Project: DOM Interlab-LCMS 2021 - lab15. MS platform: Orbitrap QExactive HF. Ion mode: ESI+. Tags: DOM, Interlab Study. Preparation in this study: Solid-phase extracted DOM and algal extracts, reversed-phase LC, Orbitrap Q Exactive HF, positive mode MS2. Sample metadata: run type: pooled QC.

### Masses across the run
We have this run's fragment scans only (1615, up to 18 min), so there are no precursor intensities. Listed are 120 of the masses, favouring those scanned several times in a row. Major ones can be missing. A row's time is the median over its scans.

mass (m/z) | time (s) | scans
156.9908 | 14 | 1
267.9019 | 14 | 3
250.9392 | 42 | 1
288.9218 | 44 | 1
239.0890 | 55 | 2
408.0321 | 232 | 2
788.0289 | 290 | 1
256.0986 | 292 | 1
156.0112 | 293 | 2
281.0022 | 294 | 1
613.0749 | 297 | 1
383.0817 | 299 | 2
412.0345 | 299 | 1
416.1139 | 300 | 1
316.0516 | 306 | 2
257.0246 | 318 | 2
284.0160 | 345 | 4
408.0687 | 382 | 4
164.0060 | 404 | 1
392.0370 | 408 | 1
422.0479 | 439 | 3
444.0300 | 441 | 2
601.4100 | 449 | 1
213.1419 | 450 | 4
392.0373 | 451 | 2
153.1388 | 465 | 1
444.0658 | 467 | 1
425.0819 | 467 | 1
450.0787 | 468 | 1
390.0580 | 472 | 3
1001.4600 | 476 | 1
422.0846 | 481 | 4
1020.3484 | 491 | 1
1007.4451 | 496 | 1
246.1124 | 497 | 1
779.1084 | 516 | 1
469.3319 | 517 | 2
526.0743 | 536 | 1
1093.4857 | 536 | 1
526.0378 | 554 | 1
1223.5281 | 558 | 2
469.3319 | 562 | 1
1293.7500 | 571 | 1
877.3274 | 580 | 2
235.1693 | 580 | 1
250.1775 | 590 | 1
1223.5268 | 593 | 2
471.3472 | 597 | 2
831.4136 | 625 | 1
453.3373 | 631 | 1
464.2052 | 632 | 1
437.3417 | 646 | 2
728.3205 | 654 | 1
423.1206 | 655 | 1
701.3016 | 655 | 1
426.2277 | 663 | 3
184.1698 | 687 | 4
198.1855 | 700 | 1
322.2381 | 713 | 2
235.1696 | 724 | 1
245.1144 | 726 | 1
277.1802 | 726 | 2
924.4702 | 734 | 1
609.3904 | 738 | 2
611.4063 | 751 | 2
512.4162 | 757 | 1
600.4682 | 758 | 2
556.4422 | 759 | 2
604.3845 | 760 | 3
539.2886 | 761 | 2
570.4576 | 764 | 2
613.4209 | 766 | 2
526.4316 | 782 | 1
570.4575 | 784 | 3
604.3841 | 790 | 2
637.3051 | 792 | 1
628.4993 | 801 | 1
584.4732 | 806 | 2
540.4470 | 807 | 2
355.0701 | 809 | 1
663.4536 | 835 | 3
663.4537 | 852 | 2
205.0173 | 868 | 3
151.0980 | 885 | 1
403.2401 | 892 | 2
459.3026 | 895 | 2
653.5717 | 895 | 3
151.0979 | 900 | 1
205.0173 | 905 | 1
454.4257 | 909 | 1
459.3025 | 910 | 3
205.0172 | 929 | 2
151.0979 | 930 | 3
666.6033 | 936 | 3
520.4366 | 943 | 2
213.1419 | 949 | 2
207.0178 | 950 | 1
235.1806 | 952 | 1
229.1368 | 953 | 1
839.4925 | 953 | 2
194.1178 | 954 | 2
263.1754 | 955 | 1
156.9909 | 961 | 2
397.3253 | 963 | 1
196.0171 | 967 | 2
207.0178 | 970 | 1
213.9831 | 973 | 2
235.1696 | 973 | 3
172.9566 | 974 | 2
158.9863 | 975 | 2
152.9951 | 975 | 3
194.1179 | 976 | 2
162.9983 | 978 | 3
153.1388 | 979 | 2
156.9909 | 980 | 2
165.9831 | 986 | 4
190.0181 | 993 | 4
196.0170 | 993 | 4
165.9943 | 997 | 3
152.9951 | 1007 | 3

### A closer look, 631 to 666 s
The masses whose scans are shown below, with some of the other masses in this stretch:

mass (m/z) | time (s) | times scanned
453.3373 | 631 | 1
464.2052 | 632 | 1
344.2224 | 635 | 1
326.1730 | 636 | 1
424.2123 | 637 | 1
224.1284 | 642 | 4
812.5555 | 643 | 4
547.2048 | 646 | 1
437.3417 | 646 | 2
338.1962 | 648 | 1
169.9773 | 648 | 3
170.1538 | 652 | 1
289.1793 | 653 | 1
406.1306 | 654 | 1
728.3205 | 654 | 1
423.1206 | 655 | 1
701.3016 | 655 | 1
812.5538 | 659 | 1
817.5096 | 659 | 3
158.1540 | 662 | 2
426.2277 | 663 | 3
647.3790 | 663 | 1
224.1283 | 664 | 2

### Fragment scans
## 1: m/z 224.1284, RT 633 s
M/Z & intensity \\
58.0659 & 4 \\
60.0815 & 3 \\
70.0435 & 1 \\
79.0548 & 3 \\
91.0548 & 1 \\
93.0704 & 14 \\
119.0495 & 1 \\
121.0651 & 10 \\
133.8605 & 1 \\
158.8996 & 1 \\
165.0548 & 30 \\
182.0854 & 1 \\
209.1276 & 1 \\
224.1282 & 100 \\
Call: Composition C12H18NO3+; not identified further. (p = 1.00).
Assigned peaks: 224.1282 precursor; 165.0548 C9H9O3+ (loss of C3H9N); 121.0651 C8H9O+; 93.0704 C7H9+; 79.0548 C6H7+; 60.0815 C3H10N+; 58.0659 C3H8N+
Candidates for C12H18NO3 [M]+, with the chance of each: tyrosine betaine, C[N+](C)(C)C(Cc1ccc(O)cc1)C(=O)O: 10%; C[N+](C)(C)CC(OC(=O)O)c1ccccc1 (in silico): 5%; something else: 85%

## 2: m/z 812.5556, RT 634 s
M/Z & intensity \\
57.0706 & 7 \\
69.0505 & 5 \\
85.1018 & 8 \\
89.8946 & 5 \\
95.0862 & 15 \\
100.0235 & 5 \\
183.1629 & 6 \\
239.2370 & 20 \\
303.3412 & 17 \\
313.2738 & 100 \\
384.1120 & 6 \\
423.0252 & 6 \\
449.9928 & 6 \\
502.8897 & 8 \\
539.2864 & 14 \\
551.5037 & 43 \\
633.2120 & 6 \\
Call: Lipid: SQDG 16:0_16:0 (C41H78O12S, [M+NH4]+).
Assigned peaks: 551.5037 C35H67O4+; 384.1120 C17H22NO7S+; 95.0862 C7H11+; 85.1018 C6H13+; 57.0706 C4H9+

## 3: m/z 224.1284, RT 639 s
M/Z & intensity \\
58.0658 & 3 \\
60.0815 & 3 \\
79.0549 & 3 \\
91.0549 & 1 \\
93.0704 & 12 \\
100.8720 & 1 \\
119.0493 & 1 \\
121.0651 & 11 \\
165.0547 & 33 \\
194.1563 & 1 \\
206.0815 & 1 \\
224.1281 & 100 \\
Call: Composition C12H18NO3+; not identified further. (p = 1.00).
Assigned peaks: 224.1281 precursor; 165.0547 C9H9O3+ (loss of C3H9N); 121.0651 C8H9O+; 93.0704 C7H9+; 79.0549 C6H7+; 60.0815 C3H10N+; 58.0658 C3H8N+
Candidates for C12H18NO3 [M]+, with the chance of each: tyrosine betaine, C[N+](C)(C)C(Cc1ccc(O)cc1)C(=O)O: 10%; C[N+](C)(C)CC(OC(=O)O)c1ccccc1 (in silico): 5%; something else: 85%

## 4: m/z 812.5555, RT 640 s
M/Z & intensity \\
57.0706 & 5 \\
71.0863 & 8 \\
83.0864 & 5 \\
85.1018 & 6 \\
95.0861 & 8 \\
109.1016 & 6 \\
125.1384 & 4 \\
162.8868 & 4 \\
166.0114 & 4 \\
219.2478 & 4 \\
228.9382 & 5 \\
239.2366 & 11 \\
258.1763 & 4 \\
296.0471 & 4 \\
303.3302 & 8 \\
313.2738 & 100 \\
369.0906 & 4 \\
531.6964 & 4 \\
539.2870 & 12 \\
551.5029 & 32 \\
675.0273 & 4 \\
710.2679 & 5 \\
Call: Fragments are those of a sulfoquinovosyldiacylglycerol. Mass fits SQDG 16:0_16:0, C41H78O12S, as [M+NH4]+.
Assigned peaks: 109.1016 C8H13+; 95.0861 C7H11+; 85.1018 C6H13+; 83.0864 C6H11+; 71.0863 C5H11+; 57.0706 C4H9+

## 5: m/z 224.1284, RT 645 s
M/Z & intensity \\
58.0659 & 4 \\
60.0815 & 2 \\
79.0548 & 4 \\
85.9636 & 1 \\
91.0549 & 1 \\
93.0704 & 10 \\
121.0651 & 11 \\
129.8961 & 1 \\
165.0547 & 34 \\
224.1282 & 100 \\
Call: Composition C12H18NO3+; not identified further. (p = 1.00).
Assigned peaks: 224.1282 precursor; 165.0547 C9H9O3+ (loss of C3H9N); 121.0651 C8H9O+; 93.0704 C7H9+; 79.0548 C6H7+; 60.0815 C3H10N+; 58.0659 C3H8N+
Candidates for C12H18NO3 [M]+, with the chance of each: tyrosine betaine, C[N+](C)(C)C(Cc1ccc(O)cc1)C(=O)O: 10%; C[N+](C)(C)CC(OC(=O)O)c1ccccc1 (in silico): 5%; something else: 85%

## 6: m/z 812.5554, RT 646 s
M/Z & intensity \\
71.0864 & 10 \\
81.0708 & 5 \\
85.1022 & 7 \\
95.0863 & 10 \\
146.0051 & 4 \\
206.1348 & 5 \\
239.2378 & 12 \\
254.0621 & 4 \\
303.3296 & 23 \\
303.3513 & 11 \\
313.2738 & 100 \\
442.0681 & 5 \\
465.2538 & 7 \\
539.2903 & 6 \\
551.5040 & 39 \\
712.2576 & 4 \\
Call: Level 3: SQDG 16:0_16:0 | C41H78O12S | [M+NH4]+. Branching and the place of the chain on the backbone are not determined.
Assigned peaks: 551.5040 C35H67O4+; 539.2903 C25H47O10S+; 465.2538 C22H41O8S+; 313.2738 C19H37O3+; 239.2378 C16H31O+; 95.0863 C7H11+; 85.1022 C6H13+; 81.0708 C6H9+; 71.0864 C5H11+

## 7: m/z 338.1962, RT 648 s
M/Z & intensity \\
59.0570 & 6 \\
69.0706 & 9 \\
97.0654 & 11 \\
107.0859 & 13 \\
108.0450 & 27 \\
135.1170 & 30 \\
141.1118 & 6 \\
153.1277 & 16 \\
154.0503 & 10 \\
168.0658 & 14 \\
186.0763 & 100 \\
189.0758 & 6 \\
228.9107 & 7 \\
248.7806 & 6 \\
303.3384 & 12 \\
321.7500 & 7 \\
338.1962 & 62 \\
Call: Composition C18H28NO5+; not identified further. (p = 1.00).
Assigned peaks: 338.1962 precursor; 189.0758 C8H13O5+; 186.0763 C8H12NO4+; 168.0658 C8H10NO3+; 154.0503 C7H8NO3+; 153.1277 C10H17O+; 135.1170 C10H15+; 108.0450 C6H6NO+; 107.0859 C8H11+; 97.0654 C6H9O+; 69.0706 C5H9+

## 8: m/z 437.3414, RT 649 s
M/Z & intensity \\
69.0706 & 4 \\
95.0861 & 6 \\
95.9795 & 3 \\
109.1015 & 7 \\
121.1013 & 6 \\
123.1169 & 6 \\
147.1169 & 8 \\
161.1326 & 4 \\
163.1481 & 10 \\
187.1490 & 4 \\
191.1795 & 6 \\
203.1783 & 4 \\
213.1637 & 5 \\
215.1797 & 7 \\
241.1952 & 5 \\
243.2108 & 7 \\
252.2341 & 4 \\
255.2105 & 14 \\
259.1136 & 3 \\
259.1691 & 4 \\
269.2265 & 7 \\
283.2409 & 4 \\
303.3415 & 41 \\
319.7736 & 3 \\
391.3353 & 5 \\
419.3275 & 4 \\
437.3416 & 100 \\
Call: Ion formula probably C30H45O2+. (p = 0.82).
Assigned peaks: 437.3416 precursor; 269.2265 C20H29+; 243.2108 C18H27+; 241.1952 C18H25+; 215.1797 C16H23+; 191.1795 C14H23+; 187.1490 C14H19+; 163.1481 C12H19+; 161.1326 C12H17+; 147.1169 C11H15+; 123.1169 C9H15+; 121.1013 C9H13+; 109.1015 C8H13+; 95.0861 C7H11+; 69.0706 C5H9+

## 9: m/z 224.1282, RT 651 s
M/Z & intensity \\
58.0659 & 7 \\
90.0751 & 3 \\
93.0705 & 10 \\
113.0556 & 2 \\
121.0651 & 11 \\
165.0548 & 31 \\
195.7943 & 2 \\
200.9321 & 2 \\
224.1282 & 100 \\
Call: Composition C12H18NO3+; not identified further. (p = 1.00).
Assigned peaks: 224.1282 precursor; 165.0548 C9H9O3+ (loss of C3H9N); 121.0651 C8H9O+; 93.0705 C7H9+; 58.0659 C3H8N+

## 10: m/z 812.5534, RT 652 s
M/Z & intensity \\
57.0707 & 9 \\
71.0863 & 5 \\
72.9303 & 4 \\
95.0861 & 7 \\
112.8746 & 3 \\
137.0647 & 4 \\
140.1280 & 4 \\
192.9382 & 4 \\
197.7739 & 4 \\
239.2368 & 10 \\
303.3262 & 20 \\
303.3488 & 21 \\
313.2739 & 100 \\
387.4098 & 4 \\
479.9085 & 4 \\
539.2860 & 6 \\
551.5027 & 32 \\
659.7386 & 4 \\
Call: sulfoquinovosyldiacylglycerol; SQDG 16:0_16:0; C41H78O12S; [M+NH4]+.
Assigned peaks: 313.2739 C19H37O3+; 137.0647 C5H13O2S+; 95.0861 C7H11+; 71.0863 C5H11+; 57.0707 C4H9+

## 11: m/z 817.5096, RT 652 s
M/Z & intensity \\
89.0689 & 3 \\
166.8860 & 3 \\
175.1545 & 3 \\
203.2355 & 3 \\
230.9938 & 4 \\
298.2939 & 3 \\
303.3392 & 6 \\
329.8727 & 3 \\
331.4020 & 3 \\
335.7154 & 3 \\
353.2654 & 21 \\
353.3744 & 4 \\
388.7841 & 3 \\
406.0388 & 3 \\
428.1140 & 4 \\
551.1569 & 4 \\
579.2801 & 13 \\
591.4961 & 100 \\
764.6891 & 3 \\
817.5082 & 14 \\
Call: Likely the lipid SQDG 32:0 (C41H78O12S, [M+Na]+). This ion alone may not settle the call. (p = 0.72)

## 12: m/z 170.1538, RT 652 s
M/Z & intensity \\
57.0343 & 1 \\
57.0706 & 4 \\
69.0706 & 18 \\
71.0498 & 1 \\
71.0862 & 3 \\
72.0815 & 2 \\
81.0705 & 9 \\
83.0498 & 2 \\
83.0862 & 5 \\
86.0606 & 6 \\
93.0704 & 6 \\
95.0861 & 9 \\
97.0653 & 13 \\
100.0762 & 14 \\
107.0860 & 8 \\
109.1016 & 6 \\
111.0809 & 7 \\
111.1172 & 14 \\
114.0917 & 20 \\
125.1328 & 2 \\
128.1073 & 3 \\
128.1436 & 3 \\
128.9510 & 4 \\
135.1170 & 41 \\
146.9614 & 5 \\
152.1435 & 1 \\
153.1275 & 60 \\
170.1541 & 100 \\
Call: Composition C10H20NO+; not identified further. (p = 1.00).
Assigned peaks: 170.1541 precursor; 153.1275 C10H17O+ (loss of NH3); 135.1170 C10H15+ (loss of H2O + NH3); 128.1436 C8H18N+ (loss of C2H2O); 128.1073 C7H14NO+ (loss of C3H6); 114.0917 C6H12NO+ (loss of C4H8); 111.1172 C8H15+ (loss of C2H5NO); 111.0809 C7H11O+ (loss of C3H9N); 109.1016 C8H13+ (loss of C2H7NO); 107.0860 C8H11+; 100.0762 C5H10NO+ (loss of C5H10); 97.0653 C6H9O+ (loss of C4H11N); 95.0861 C7H11+ (loss of C3H9NO); 93.0704 C7H9+; 86.0606 C4H8NO+ (loss of C6H12); 83.0862 C6H11+ (loss of C4H9NO); 81.0705 C6H9+ (loss of C4H11NO); 72.0815 C4H10N+ (loss of C6H10O); 71.0862 C5H11+ (loss of C5H9NO); 69.0706 C5H9+; 57.0706 C4H9+

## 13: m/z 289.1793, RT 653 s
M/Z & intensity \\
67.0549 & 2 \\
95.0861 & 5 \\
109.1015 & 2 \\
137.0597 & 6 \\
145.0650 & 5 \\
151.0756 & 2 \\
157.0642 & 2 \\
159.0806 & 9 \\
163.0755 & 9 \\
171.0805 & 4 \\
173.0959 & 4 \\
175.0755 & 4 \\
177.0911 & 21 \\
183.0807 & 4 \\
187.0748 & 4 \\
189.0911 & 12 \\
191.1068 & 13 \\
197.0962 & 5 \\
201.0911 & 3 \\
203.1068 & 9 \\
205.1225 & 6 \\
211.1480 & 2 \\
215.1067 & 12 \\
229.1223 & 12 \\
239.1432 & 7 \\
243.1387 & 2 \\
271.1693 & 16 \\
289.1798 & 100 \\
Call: Likely formula C18H24O3 ([M+H]+, ion C18H25O3+). (p = 0.82).
Assigned peaks: 289.1798 precursor; 243.1387 C16H19O2+ (loss of C2H6O); 239.1432 C17H19O+; 215.1067 C14H15O2+ (loss of C4H10O); 205.1225 C13H17O2+ (loss of C5H8O); 203.1068 C13H15O2+ (loss of C5H10O); 201.0911 C13H13O2+ (loss of C5H12O); 191.1068 C12H15O2+ (loss of C6H10O); 189.0911 C12H13O2+; 177.0911 C11H13O2+; 175.0755 C11H11O2+; 173.0959 C12H13O+; 171.0805 C12H11O+; 163.0755 C10H11O2+; 159.0806 C11H11O+; 151.0756 C9H11O2+; 145.0650 C10H9O+; 137.0597 C8H9O2+; 109.1015 C8H13+; 95.0861 C7H11+; 67.0549 C5H7+
Candidates for C18H24O3 [M+H]+, with the chance of each: COc1cc2c(cc1O)C1(C)CCC(=O)C(C)(C)C1CC2: 22%; something else: 78%

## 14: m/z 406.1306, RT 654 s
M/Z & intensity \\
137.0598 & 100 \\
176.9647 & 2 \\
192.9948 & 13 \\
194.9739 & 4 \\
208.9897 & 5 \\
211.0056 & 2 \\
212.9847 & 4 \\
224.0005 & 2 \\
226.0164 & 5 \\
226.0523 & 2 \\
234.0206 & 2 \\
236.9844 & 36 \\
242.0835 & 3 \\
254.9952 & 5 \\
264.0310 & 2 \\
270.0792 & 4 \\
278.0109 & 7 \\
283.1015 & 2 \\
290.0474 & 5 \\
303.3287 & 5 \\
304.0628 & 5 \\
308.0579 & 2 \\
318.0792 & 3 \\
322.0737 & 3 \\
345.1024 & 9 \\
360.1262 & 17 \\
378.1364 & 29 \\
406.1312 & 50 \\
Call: Mass differences fit CO to 378.1364, CH2O2 to 360.1262.

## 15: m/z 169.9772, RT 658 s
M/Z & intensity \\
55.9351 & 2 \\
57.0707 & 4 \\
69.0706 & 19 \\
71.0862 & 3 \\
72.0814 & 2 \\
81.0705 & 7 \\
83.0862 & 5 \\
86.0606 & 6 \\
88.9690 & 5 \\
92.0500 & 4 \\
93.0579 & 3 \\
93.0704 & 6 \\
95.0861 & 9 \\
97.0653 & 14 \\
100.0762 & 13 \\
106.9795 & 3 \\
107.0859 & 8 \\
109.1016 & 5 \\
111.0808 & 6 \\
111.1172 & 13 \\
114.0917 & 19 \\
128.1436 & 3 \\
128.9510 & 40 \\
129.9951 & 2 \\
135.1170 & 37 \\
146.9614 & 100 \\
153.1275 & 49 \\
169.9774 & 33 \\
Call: Reads as iron adduct ion (FeC4H6N2O2+). (p = 0.97)

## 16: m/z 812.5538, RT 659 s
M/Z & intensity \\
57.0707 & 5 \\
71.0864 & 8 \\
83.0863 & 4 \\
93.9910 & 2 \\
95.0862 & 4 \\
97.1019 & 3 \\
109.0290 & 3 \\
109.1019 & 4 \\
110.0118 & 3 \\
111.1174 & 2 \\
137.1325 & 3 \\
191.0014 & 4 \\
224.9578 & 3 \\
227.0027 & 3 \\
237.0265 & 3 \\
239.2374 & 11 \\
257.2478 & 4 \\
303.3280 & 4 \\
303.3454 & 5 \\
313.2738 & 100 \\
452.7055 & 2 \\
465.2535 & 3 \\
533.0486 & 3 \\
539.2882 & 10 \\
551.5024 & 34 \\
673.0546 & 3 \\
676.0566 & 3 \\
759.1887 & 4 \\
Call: Lipid: SQDG 16:0_16:0 (C41H78O12S, [M+NH4]+).
Assigned peaks: 239.2374 C16H31O+; 191.0014 C6H7O5S+; 95.0862 C7H11+; 83.0863 C6H11+; 71.0864 C5H11+; 57.0707 C4H9+

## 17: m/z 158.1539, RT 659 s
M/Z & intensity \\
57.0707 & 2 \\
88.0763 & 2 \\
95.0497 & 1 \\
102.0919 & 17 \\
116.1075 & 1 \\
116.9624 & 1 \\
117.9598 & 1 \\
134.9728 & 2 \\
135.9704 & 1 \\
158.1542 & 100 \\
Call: Likely formula C9H19NO ([M+H]+, ion C9H20NO+). (p = 0.91).
Assigned peaks: 158.1542 precursor; 116.1075 C6H14NO+ (loss of C3H6); 102.0919 C5H12NO+ (loss of C4H8); 88.0763 C4H10NO+ (loss of C5H10); 57.0707 C4H9+
Candidates for C9H19NO [M+H]+, with the chance of each: N,N-dibutylformamide, CCCCN(C=O)CCCC: 10%; N-(2-methylpropyl)pentanamide, CCCCC(=O)NCC(C)C: 5%; something else: 85%

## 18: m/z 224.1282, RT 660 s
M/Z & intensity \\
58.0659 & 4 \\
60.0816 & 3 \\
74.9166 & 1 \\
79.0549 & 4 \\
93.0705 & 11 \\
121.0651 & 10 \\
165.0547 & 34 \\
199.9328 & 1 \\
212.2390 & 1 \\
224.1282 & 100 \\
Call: Composition C12H18NO3+; not identified further. (p = 1.00).
Assigned peaks: 224.1282 precursor; 165.0547 C9H9O3+ (loss of C3H9N); 121.0651 C8H9O+; 93.0705 C7H9+; 79.0549 C6H7+; 60.0816 C3H10N+; 58.0659 C3H8N+

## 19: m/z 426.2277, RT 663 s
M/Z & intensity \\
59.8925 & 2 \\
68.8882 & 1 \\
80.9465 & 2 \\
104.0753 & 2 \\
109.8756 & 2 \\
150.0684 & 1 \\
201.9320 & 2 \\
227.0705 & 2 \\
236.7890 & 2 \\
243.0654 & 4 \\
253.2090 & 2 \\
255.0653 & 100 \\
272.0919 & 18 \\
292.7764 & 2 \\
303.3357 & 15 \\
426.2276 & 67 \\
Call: Ion formula probably C25H32NO5+. (p = 0.66).
Assigned peaks: 426.2276 precursor; 272.0919 C15H14NO4+; 255.0653 C15H11O4+

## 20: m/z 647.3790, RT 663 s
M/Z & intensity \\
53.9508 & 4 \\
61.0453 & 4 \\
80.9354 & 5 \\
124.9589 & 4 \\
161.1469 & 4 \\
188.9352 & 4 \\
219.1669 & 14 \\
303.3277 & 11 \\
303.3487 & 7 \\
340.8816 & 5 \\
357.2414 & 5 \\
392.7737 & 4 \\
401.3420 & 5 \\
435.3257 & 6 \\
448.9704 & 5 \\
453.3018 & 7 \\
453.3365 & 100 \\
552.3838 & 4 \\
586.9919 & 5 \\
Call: Likely formula C36H54O10 ([M+H]+, ion C36H55O10+). (p = 0.85).
Assigned peaks: 453.3365 C30H45O3+; 453.3018 C29H41O4+; 401.3420 C27H45O2+
Candidates for C36H54O10 [M+H]+, with the chance of each: CC1(C(=O)O)CCC2(C)CCC3(C)C(=CC(=O)C4C5(C)CCC(OC6OC(C(=O)O)C(O)C(O)C6O)C(C)(C)C5CCC43C)C2C1: 22%; something else: 78%

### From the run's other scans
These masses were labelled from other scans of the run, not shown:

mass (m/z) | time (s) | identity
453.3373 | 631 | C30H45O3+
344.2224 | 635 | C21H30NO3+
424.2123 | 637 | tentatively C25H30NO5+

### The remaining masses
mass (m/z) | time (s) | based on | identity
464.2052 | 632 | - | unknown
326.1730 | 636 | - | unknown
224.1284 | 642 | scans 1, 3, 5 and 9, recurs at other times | C12H18NO3+ (perhaps background, or a peak's tail)
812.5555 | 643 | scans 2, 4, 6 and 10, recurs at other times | SQDG 16:0_16:0, C41H78O12S [M+NH4]+ (perhaps background, or a peak's tail)
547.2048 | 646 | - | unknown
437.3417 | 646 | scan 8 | tentatively C30H45O2+
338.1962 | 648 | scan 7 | C18H28NO5+
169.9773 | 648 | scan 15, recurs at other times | probably an iron adduct ion (perhaps background, or a peak's tail)
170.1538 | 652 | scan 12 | C10H20NO+
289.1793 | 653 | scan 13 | probably C18H24O3 [M+H]+
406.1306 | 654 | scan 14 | unknown
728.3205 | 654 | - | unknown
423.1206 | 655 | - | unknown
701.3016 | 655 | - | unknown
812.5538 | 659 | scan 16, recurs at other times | SQDG 16:0_16:0, C41H78O12S [M+NH4]+ (perhaps background, or a peak's tail)
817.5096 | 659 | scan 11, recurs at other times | likely SQDG 32:0, C41H78O12S [M+Na]+ (perhaps background, or a peak's tail)
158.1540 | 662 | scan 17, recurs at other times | probably C9H19NO [M+H]+ (perhaps background, or a peak's tail)
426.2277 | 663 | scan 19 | tentatively C25H32NO5+
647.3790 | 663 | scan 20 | probably C36H54O10 [M+H]+
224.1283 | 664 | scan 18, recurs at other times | C12H18NO3+ (perhaps background, or a peak's tail)